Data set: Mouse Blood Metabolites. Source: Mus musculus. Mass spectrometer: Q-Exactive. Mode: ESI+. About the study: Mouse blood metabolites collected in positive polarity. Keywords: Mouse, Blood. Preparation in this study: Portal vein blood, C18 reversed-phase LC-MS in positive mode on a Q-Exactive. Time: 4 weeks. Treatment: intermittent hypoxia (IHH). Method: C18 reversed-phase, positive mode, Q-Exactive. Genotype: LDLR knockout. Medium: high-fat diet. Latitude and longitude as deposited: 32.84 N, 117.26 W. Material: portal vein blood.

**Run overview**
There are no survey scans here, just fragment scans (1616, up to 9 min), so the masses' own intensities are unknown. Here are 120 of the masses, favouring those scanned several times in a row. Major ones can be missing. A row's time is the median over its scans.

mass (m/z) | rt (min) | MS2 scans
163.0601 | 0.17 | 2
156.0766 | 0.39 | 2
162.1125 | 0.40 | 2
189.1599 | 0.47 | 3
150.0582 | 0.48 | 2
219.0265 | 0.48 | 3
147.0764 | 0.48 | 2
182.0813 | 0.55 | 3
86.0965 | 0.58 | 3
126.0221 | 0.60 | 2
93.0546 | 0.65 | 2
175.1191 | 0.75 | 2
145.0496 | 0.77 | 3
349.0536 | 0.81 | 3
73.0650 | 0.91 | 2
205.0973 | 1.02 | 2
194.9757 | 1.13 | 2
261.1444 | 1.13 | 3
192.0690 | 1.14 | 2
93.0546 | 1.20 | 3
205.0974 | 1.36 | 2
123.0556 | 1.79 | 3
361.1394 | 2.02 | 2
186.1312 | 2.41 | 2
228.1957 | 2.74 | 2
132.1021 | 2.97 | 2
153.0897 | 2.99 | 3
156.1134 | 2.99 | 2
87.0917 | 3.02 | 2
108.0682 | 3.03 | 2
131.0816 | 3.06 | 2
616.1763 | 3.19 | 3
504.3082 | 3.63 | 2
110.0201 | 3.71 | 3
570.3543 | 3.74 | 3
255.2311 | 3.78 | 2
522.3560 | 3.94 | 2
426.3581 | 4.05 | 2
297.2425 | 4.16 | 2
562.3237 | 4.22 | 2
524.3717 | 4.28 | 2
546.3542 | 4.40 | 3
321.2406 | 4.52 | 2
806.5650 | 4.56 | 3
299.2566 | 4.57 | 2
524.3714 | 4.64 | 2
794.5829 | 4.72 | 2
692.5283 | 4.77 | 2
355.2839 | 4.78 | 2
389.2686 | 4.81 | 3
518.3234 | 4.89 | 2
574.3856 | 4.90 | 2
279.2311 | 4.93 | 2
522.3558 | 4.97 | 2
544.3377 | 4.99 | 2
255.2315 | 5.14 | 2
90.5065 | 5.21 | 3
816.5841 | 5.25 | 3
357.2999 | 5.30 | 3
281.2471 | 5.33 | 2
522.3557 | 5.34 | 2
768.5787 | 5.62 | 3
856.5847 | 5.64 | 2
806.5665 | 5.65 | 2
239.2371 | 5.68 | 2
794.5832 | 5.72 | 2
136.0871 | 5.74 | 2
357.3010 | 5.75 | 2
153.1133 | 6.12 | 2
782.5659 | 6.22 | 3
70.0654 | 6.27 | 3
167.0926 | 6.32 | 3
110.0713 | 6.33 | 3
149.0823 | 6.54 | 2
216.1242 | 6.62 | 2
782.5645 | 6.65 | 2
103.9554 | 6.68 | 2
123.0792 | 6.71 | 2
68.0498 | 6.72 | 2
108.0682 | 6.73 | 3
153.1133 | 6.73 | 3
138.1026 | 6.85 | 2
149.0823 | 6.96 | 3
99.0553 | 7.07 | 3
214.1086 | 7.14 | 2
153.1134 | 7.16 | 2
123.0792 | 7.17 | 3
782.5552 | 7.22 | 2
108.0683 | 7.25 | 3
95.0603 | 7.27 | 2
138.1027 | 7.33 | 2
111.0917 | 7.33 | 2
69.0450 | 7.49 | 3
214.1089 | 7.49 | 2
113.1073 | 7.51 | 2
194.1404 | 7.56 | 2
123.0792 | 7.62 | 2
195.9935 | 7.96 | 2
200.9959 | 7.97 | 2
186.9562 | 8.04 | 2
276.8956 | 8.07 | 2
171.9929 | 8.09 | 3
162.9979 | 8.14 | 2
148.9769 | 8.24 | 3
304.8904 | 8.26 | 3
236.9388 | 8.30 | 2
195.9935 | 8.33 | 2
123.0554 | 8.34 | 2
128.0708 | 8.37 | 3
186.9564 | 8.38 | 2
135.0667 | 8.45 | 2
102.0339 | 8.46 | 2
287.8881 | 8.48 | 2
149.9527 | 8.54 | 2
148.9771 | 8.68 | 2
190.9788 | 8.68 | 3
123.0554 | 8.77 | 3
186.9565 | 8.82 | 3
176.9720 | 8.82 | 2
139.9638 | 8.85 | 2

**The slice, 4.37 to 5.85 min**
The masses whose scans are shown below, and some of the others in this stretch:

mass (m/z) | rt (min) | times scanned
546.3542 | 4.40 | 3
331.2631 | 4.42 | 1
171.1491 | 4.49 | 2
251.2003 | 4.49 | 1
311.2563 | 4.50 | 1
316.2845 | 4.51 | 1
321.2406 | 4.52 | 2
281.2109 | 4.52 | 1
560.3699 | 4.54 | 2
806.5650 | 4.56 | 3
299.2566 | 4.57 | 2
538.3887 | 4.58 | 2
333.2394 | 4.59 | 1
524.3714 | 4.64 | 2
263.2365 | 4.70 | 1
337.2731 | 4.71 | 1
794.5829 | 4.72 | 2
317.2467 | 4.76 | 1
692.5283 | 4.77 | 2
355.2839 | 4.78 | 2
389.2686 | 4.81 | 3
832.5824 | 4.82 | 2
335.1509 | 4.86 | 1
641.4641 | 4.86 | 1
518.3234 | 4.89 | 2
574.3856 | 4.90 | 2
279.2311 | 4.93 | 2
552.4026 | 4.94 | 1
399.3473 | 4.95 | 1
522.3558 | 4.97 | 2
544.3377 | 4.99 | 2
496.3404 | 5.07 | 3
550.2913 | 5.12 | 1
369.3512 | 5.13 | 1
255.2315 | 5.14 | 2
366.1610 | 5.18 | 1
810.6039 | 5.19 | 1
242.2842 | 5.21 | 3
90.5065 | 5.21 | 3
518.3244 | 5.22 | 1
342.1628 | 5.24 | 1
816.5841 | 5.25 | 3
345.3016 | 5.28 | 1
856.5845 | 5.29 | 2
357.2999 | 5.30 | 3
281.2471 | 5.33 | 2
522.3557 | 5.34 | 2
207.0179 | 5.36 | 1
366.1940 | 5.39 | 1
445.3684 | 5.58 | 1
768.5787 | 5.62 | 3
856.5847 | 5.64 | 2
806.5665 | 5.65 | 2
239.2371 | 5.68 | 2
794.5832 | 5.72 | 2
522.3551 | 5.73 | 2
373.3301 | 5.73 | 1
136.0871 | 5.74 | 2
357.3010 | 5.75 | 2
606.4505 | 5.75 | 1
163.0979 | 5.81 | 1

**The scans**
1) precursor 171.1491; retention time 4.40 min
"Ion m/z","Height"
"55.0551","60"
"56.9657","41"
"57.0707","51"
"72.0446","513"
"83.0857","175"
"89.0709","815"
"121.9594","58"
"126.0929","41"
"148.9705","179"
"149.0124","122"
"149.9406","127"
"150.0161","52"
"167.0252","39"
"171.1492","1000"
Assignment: [M+H]+ of C9H18N2O; best candidate, uncertain: 3-Cyclohexyl-1,1-dimethylurea, CN(C)C(=O)NC1CCCCC1.
Fragment ions: 171.1492 C9H19N2O+ (precursor); 89.0709 C3H9N2O+ (C6H10 lost); 83.0857 C6H11+ (C3H8N2O lost); 72.0446 C3H6NO+ (C6H13N lost); 57.0707 C4H9+ (C5H10N2O lost); 55.0551 C4H7+ (C5H12N2O lost)
Possible structures for C9H18N2O [M+H]+ (probability): 3-Cyclohexyl-1,1-dimethylurea, CN(C)C(=O)NC1CCCCC1, p=59%; none of these, p=41%

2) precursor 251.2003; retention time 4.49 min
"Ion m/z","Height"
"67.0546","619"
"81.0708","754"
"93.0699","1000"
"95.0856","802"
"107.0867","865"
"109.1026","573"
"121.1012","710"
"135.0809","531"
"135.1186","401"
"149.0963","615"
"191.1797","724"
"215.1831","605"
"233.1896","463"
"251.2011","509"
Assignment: Likely formula C16H26O2 ([M+H]+, ion C16H27O2+).
Fragment ions: 251.2011 C16H27O2+ (precursor); 233.1896 C16H25O+ (H2O lost); 191.1797 C14H23+ (C2H4O2 lost); 149.0963 C10H13O+ (C6H14O lost); 135.0809 C9H11O+ (C7H16O lost); 121.1012 C9H13+ (C7H14O2 lost); 107.0867 C8H11+ (C8H16O2 lost); 95.0856 C7H11+ (C9H16O2 lost); 93.0699 C7H9+ (C9H18O2 lost); 81.0708 C6H9+ (C10H18O2 lost); 67.0546 C5H7+ (C11H20O2 lost)

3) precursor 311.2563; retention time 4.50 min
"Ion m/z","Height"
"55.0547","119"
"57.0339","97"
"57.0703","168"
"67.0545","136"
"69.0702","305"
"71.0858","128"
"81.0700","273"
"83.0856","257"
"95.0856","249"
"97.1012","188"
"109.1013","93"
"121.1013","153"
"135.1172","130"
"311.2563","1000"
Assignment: The ion is C19H35O3+.
Fragment ions: 311.2563 C19H35O3+ (precursor); 135.1172 C10H15+ (C9H20O3 lost); 121.1013 C9H13+ (C10H22O3 lost); 109.1013 C8H13+; 97.1012 C7H13+; 95.0856 C7H11+; 83.0856 C6H11+; 81.0700 C6H9+; 71.0858 C5H11+; 69.0702 C5H9+; 67.0545 C5H7+; 57.0703 C4H9+; 57.0339 C3H5O+; 55.0547 C4H7+

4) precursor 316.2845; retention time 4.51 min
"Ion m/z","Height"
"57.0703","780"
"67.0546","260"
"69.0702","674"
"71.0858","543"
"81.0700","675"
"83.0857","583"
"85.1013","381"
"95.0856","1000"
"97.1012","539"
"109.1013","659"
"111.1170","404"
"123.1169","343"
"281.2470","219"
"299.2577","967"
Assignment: The ion is C18H38NO3+.
Fragment ions: 299.2577 C18H35O3+ (NH3 lost); 281.2470 C18H33O2+ (H2O + NH3 lost); 123.1169 C9H15+; 111.1170 C8H15+; 109.1013 C8H13+; 97.1012 C7H13+; 95.0856 C7H11+; 85.1013 C6H13+; 83.0857 C6H11+; 81.0700 C6H9+; 71.0858 C5H11+; 69.0702 C5H9+; 67.0546 C5H7+; 57.0703 C4H9+

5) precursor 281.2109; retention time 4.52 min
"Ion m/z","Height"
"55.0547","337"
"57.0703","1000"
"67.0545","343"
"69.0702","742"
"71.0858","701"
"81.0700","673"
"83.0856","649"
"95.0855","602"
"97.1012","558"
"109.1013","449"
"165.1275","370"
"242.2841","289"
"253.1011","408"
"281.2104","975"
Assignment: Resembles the [M+H-H2O]+ spectrum of FA 18:2;O (m/z 279.2319); the precursor differs by +O -CH2. (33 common, 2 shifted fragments) That gives C17H29O3+. The formula is firmer than the structure.
Fragment ions: 281.2104 C17H29O3+ (precursor); 165.1275 C11H17O+ (C6H12O2 lost); 109.1013 C8H13+ (C9H16O3 lost); 97.1012 C7H13+ (C10H16O3 lost); 95.0855 C7H11+ (C10H18O3 lost); 83.0856 C6H11+ (C11H18O3 lost); 81.0700 C6H9+; 71.0858 C5H11+; 69.0702 C5H9+; 67.0545 C5H7+; 57.0703 C4H9+; 55.0547 C4H7+

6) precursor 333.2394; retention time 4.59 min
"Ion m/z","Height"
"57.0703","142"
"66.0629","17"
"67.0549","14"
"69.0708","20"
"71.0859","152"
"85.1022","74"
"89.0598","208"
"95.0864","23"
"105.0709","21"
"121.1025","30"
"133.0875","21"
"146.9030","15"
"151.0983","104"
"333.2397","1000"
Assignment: The ion is C19H34NaO3+. Another ion of the same compound would help confirm this.
Fragment ions: 333.2397 C19H34NaO3+ (precursor); 105.0709 C8H9+; 95.0864 C7H11+; 85.1022 C6H13+; 71.0859 C5H11+; 69.0708 C5H9+; 67.0549 C5H7+; 57.0703 C4H9+

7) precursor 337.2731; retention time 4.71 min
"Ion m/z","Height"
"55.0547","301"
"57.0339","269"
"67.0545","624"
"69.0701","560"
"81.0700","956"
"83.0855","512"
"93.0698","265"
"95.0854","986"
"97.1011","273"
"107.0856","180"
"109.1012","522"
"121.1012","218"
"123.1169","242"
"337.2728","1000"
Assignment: Lipid MG 18:2 (C21H38O4, [M+H-H2O]+); chains and positions are not fixed.
Fragment ions: 337.2728 C21H37O3+ (precursor); 123.1169 C9H15+; 121.1012 C9H13+; 109.1012 C8H13+; 107.0856 C8H11+; 97.1011 C7H13+; 95.0854 C7H11+; 93.0698 C7H9+; 83.0855 C6H11+; 81.0700 C6H9+; 69.0701 C5H9+; 67.0545 C5H7+; 57.0339 C3H5O+; 55.0547 C4H7+

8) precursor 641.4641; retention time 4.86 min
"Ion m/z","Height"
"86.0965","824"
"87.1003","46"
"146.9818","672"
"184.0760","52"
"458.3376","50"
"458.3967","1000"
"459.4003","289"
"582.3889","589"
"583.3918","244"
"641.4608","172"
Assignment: Likely formula C33H67N2O6P ([M+Na]+, ion C33H67N2NaO6P+).
Fragment ions: 641.4608 C33H67N2NaO6P+ (precursor); 582.3889 C30H58NNaO6P+ (C3H9N lost); 184.0760 C12H10NO+; 146.9818 C2H5NaO4P+; 86.0965 C5H12N+

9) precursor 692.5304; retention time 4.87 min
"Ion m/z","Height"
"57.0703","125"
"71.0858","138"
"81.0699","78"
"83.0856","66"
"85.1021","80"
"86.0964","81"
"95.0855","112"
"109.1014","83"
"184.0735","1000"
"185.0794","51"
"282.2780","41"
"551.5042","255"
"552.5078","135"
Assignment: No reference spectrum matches. No confident formula. Fragments with one fitting formula: 109.1014 C8H13+, 95.0855 C7H11+, 86.0964 C5H12N+, 85.1021 C6H13+, 83.0856 C6H11+, 81.0699 C6H9+, 71.0858 C5H11+, 57.0703 C4H9+.

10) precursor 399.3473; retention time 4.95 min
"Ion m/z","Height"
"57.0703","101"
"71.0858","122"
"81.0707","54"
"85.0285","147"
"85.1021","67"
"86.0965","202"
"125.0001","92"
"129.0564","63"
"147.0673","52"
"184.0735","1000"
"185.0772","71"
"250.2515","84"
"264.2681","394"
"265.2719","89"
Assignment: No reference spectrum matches. No confident formula. Fragments with one fitting formula: 86.0965 C5H12N+, 85.1021 C6H13+, 85.0285 C4H5O2+, 81.0707 C6H9+, 71.0858 C5H11+, 57.0703 C4H9+.

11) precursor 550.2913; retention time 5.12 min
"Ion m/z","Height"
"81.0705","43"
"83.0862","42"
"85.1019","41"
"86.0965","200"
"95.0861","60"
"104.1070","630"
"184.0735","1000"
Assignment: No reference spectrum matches. No confident formula. Fragments with one fitting formula: 104.1070 C5H14NO+, 95.0861 C7H11+, 86.0965 C5H12N+. Often a marker: 104.1070 (choline); isomers are possible.

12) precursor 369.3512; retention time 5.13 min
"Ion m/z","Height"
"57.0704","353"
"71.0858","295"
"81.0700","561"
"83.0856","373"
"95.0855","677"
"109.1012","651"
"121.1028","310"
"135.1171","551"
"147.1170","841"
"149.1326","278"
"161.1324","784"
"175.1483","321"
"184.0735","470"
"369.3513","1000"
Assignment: The ion is best explained as C27H45+.
Fragment ions: 369.3513 C27H45+ (precursor); 175.1483 C13H19+ (C14H26 lost); 161.1324 C12H17+; 149.1326 C11H17+; 147.1170 C11H15+; 135.1171 C10H15+; 109.1012 C8H13+; 95.0855 C7H11+; 83.0856 C6H11+; 81.0700 C6H9+; 71.0858 C5H11+; 57.0704 C4H9+

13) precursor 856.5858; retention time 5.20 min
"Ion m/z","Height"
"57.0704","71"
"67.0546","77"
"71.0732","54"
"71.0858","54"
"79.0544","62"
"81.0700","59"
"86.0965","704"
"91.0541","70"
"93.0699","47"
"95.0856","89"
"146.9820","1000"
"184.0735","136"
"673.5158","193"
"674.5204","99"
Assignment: Lipid PC 40:6 (C48H84NO8P, [M+Na]+); chains and positions are not fixed.
Fragment ions: 146.9820 C2H5NaO4P+; 95.0856 C7H11+; 93.0699 C7H9+; 91.0541 C7H7+; 86.0965 C5H12N+; 81.0700 C6H9+; 79.0544 C6H7+; 71.0858 C5H11+; 67.0546 C5H7+; 57.0704 C4H9+

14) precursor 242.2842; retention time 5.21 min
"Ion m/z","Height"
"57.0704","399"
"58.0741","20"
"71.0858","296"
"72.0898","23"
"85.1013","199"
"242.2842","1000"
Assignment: The ion is C16H36N+.
Fragment ions: 242.2842 C16H36N+ (precursor); 85.1013 C6H13+ (C10H23N lost); 71.0858 C5H11+ (C11H25N lost); 57.0704 C4H9+ (C12H27N lost)

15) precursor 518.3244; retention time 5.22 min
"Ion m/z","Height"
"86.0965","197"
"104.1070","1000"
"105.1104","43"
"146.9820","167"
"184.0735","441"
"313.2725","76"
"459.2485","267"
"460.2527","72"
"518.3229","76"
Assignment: Lipid LPC 16:0 (C24H50NO7P, [M+Na]+), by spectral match. The spectrum gives chain length, not branching or attachment site.
Fragment ions: 518.3229 C24H50NNaO7P+ (precursor); 459.2485 C21H41NaO7P+ (C3H9N lost); 313.2725 C19H37O3+; 146.9820 C2H5NaO4P+; 104.1070 C5H14NO+; 86.0965 C5H12N+

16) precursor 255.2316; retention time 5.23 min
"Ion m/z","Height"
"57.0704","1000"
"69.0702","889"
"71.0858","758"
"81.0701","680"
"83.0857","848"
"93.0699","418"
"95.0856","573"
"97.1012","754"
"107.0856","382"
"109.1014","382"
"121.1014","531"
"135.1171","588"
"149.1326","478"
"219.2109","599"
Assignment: The ion is C16H31O2+.
Fragment ions: 219.2109 C16H27+ (2 H2O lost); 135.1171 C10H15+; 121.1014 C9H13+; 109.1014 C8H13+ (C8H18O2 lost); 107.0856 C8H11+; 97.1012 C7H13+ (C9H18O2 lost); 95.0856 C7H11+ (C9H20O2 lost); 93.0699 C7H9+; 83.0857 C6H11+ (C10H20O2 lost); 81.0701 C6H9+ (C10H22O2 lost); 71.0858 C5H11+ (C11H20O2 lost); 69.0702 C5H9+ (C11H22O2 lost); 57.0704 C4H9+ (C12H22O2 lost)

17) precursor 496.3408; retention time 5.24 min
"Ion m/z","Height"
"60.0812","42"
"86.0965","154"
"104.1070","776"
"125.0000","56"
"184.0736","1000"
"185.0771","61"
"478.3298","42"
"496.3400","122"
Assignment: [M+H]+ of LPC 16:0, C24H50NO7P (rule-based lipid annotation). Branching and the place of the chain on the backbone are not determined.
Fragment ions: 496.3400 C24H51NO7P+ (precursor); 478.3298 C24H49NO6P+ (H2O lost); 184.0736 C5H15NO4P+; 125.0000 C2H6O4P+; 104.1070 C5H14NO+; 86.0965 C5H12N+; 60.0812 C3H10N+

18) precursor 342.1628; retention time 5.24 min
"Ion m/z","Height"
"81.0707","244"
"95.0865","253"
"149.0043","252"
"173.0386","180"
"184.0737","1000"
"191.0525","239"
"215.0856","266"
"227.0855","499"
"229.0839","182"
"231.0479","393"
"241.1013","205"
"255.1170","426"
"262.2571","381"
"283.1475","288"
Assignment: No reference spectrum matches. No confident formula. Fragments with one fitting formula: 95.0865 C7H11+, 81.0707 C6H9+.

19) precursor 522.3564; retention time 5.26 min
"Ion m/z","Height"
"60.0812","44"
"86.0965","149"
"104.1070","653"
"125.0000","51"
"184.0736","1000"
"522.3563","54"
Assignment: LPC 18:1, C26H52NO7P, [M+H]+; lysophosphatidylcholine by its class-specific fragments.
Fragment ions: 522.3563 C26H53NO7P+ (precursor); 184.0736 C5H15NO4P+; 125.0000 C2H6O4P+; 104.1070 C5H14NO+; 86.0965 C5H12N+; 60.0812 C3H10N+

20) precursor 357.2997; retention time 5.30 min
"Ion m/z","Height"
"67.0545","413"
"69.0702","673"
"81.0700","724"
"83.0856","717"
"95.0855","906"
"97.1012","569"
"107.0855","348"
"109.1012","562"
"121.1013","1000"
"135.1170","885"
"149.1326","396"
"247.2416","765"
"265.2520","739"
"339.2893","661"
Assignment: A weak lead: MG 18:1, C21H40O4, [M+H]+.
Fragment ions: 339.2893 C21H39O3+ (H2O lost); 265.2520 C18H33O+ (C3H8O3 lost); 247.2416 C18H31+; 149.1326 C11H17+; 135.1170 C10H15+; 121.1013 C9H13+; 109.1012 C8H13+; 107.0855 C8H11+; 97.1012 C7H13+; 95.0855 C7H11+; 83.0856 C6H11+; 81.0700 C6H9+; 69.0702 C5H9+; 67.0545 C5H7+

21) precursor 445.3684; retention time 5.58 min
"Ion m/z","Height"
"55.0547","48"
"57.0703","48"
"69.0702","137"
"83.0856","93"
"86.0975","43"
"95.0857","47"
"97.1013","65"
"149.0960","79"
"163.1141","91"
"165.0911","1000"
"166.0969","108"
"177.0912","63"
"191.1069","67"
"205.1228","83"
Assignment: Likely formula C29H48O3 ([M+H]+, ion C29H49O3+).
Fragment ions: 205.1228 C13H17O2+; 191.1069 C12H15O2+; 177.0912 C11H13O2+; 165.0911 C10H13O2+; 149.0960 C10H13O+; 97.1013 C7H13+; 95.0857 C7H11+; 83.0856 C6H11+; 69.0702 C5H9+; 57.0703 C4H9+; 55.0547 C4H7+
Possible structures for C29H48O3 [M+H]+ (probability): Cc1c(C)c2c(c(C)c1O)CC(=O)C(C)(CCCC(C)CCCC(C)CCCC(C)C)O2, p=9%; Cc1c(C)c2c(c(C)c1O)CCC(C)(CCCC(C)CCCC(C)CCCC1(C)CO1)O2 (in silico), p=7%; Cc1c(C)c2c(c(C)c1O)CCC(C)(CCCC(C)CCCC(C)CCC1OC1(C)C)O2 (in silico), p=3%; none of these, p=81%

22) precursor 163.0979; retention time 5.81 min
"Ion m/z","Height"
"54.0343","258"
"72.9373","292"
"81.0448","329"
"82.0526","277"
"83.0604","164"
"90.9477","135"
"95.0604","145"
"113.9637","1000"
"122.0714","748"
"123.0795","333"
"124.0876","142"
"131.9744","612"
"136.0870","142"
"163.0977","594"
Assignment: The ion is C8H11N4+.
Fragment ions: 163.0977 C8H11N4+ (precursor); 136.0870 C7H10N3+ (HCN lost); 124.0876 C6H10N3+ (C2HN lost); 123.0795 C6H9N3+•; 122.0714 C6H8N3+ (C2H3N lost); 95.0604 C5H7N2+ (C3H4N2 lost); 83.0604 C4H7N2+ (C4H4N2 lost); 81.0448 C4H5N2+ (C4H6N2 lost); 54.0343 C3H4N+ (C5H7N3 lost)

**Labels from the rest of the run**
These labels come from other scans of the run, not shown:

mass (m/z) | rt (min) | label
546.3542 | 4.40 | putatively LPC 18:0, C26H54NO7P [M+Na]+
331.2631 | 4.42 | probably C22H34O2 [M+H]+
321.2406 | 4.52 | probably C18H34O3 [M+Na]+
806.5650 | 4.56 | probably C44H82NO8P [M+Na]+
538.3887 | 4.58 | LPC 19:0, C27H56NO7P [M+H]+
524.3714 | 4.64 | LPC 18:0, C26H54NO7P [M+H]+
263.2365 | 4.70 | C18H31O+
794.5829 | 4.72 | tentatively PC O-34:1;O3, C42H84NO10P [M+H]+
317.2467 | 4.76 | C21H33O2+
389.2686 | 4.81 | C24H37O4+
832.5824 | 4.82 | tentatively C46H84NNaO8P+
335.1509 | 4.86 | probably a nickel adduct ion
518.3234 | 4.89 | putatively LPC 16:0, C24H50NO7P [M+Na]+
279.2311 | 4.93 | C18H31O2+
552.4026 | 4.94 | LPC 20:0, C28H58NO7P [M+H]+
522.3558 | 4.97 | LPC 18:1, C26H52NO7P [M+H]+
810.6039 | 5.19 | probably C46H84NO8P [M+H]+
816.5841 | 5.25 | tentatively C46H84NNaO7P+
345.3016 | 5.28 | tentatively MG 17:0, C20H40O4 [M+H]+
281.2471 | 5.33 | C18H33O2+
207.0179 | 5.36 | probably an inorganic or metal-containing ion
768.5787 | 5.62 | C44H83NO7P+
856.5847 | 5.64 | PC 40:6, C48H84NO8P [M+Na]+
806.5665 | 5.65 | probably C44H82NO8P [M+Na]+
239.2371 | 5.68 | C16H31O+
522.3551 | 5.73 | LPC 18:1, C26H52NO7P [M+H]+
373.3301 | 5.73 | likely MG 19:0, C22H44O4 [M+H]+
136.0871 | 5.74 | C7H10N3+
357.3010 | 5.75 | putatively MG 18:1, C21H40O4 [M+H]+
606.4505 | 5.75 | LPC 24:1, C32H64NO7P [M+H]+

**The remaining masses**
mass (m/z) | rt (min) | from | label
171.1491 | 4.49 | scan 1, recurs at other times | tentatively 3-Cyclohexyl-1,1-dimethylurea, C9H18N2O [M+H]+ (perhaps background, or a peak's tail)
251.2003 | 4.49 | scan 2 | probably C16H26O2 [M+H]+
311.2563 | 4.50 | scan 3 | C19H35O3+
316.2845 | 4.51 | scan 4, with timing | probably [M+NH4]+ of the molecule that gives 321.2406 (C18H34O3)
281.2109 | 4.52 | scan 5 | C17H29O3+
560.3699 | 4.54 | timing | probably [M+Na]+ of the molecule that gives 538.3887 (LPC 19:0)
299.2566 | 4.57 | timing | probably [M+H]+ of the molecule that gives 321.2406 (C18H34O3)
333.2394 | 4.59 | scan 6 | probably C19H34NaO3+
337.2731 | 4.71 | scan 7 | MG 18:2, C21H38O4 [M+H-H2O]+
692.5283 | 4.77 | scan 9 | no label
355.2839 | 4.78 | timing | probably [M+H]+ of the molecule that gives 337.2731 (MG 18:2)
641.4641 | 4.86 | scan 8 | probably C33H67N2O6P [M+Na]+
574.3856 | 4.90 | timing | probably [M+Na]+ of the molecule that gives 552.4026 (LPC 20:0)
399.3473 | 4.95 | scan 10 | no label
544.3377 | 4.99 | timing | probably [M+Na]+ of the molecule that gives 522.3558 (LPC 18:1)
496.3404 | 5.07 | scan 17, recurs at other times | LPC 16:0, C24H50NO7P [M+H]+ (perhaps background, or a peak's tail)
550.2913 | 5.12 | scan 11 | no label
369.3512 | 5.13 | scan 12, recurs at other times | C27H45+ (perhaps background, or a peak's tail)
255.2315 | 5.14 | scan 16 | C16H31O2+
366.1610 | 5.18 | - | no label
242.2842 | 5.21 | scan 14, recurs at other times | C16H36N+ (perhaps background, or a peak's tail)
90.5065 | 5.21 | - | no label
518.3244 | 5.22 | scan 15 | putatively LPC 16:0, C24H50NO7P [M+Na]+
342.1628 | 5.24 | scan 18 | no label
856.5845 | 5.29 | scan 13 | PC 40:6, C48H84NO8P [M+Na]+
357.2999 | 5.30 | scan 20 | tentatively MG 18:1, C21H40O4 [M+H]+
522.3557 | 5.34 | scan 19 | LPC 18:1, C26H52NO7P [M+H]+
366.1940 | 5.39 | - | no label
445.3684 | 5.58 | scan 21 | probably C29H48O3 [M+H]+
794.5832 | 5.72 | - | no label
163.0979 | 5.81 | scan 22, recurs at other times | C8H11N4+ (perhaps background, or a peak's tail)

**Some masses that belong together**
- At 4.52 min, 3 masses probably come from one molecule, C18H34O3: 321.2406 [M+Na]+, 299.2566 [M+H]+ and 316.2845 [M+NH4]+.
- At 4.58 min, 2 masses probably come from one molecule, LPC 19:0 (C27H56NO7P): 538.3887 [M+H]+ and 560.3699 [M+Na]+.
- At 4.71 min, 2 masses probably come from one molecule, MG 18:2 (C21H38O4): 337.2731 [M+H-H2O]+ and 355.2839 [M+H]+.
- At 4.94 min, 2 masses probably come from one molecule, LPC 20:0 (C28H58NO7P): 552.4026 [M+H]+ and 574.3856 [M+Na]+.
- At 4.97 min, 2 masses probably come from one molecule, LPC 18:1 (C26H52NO7P): 522.3558 [M+H]+ and 544.3377 [M+Na]+.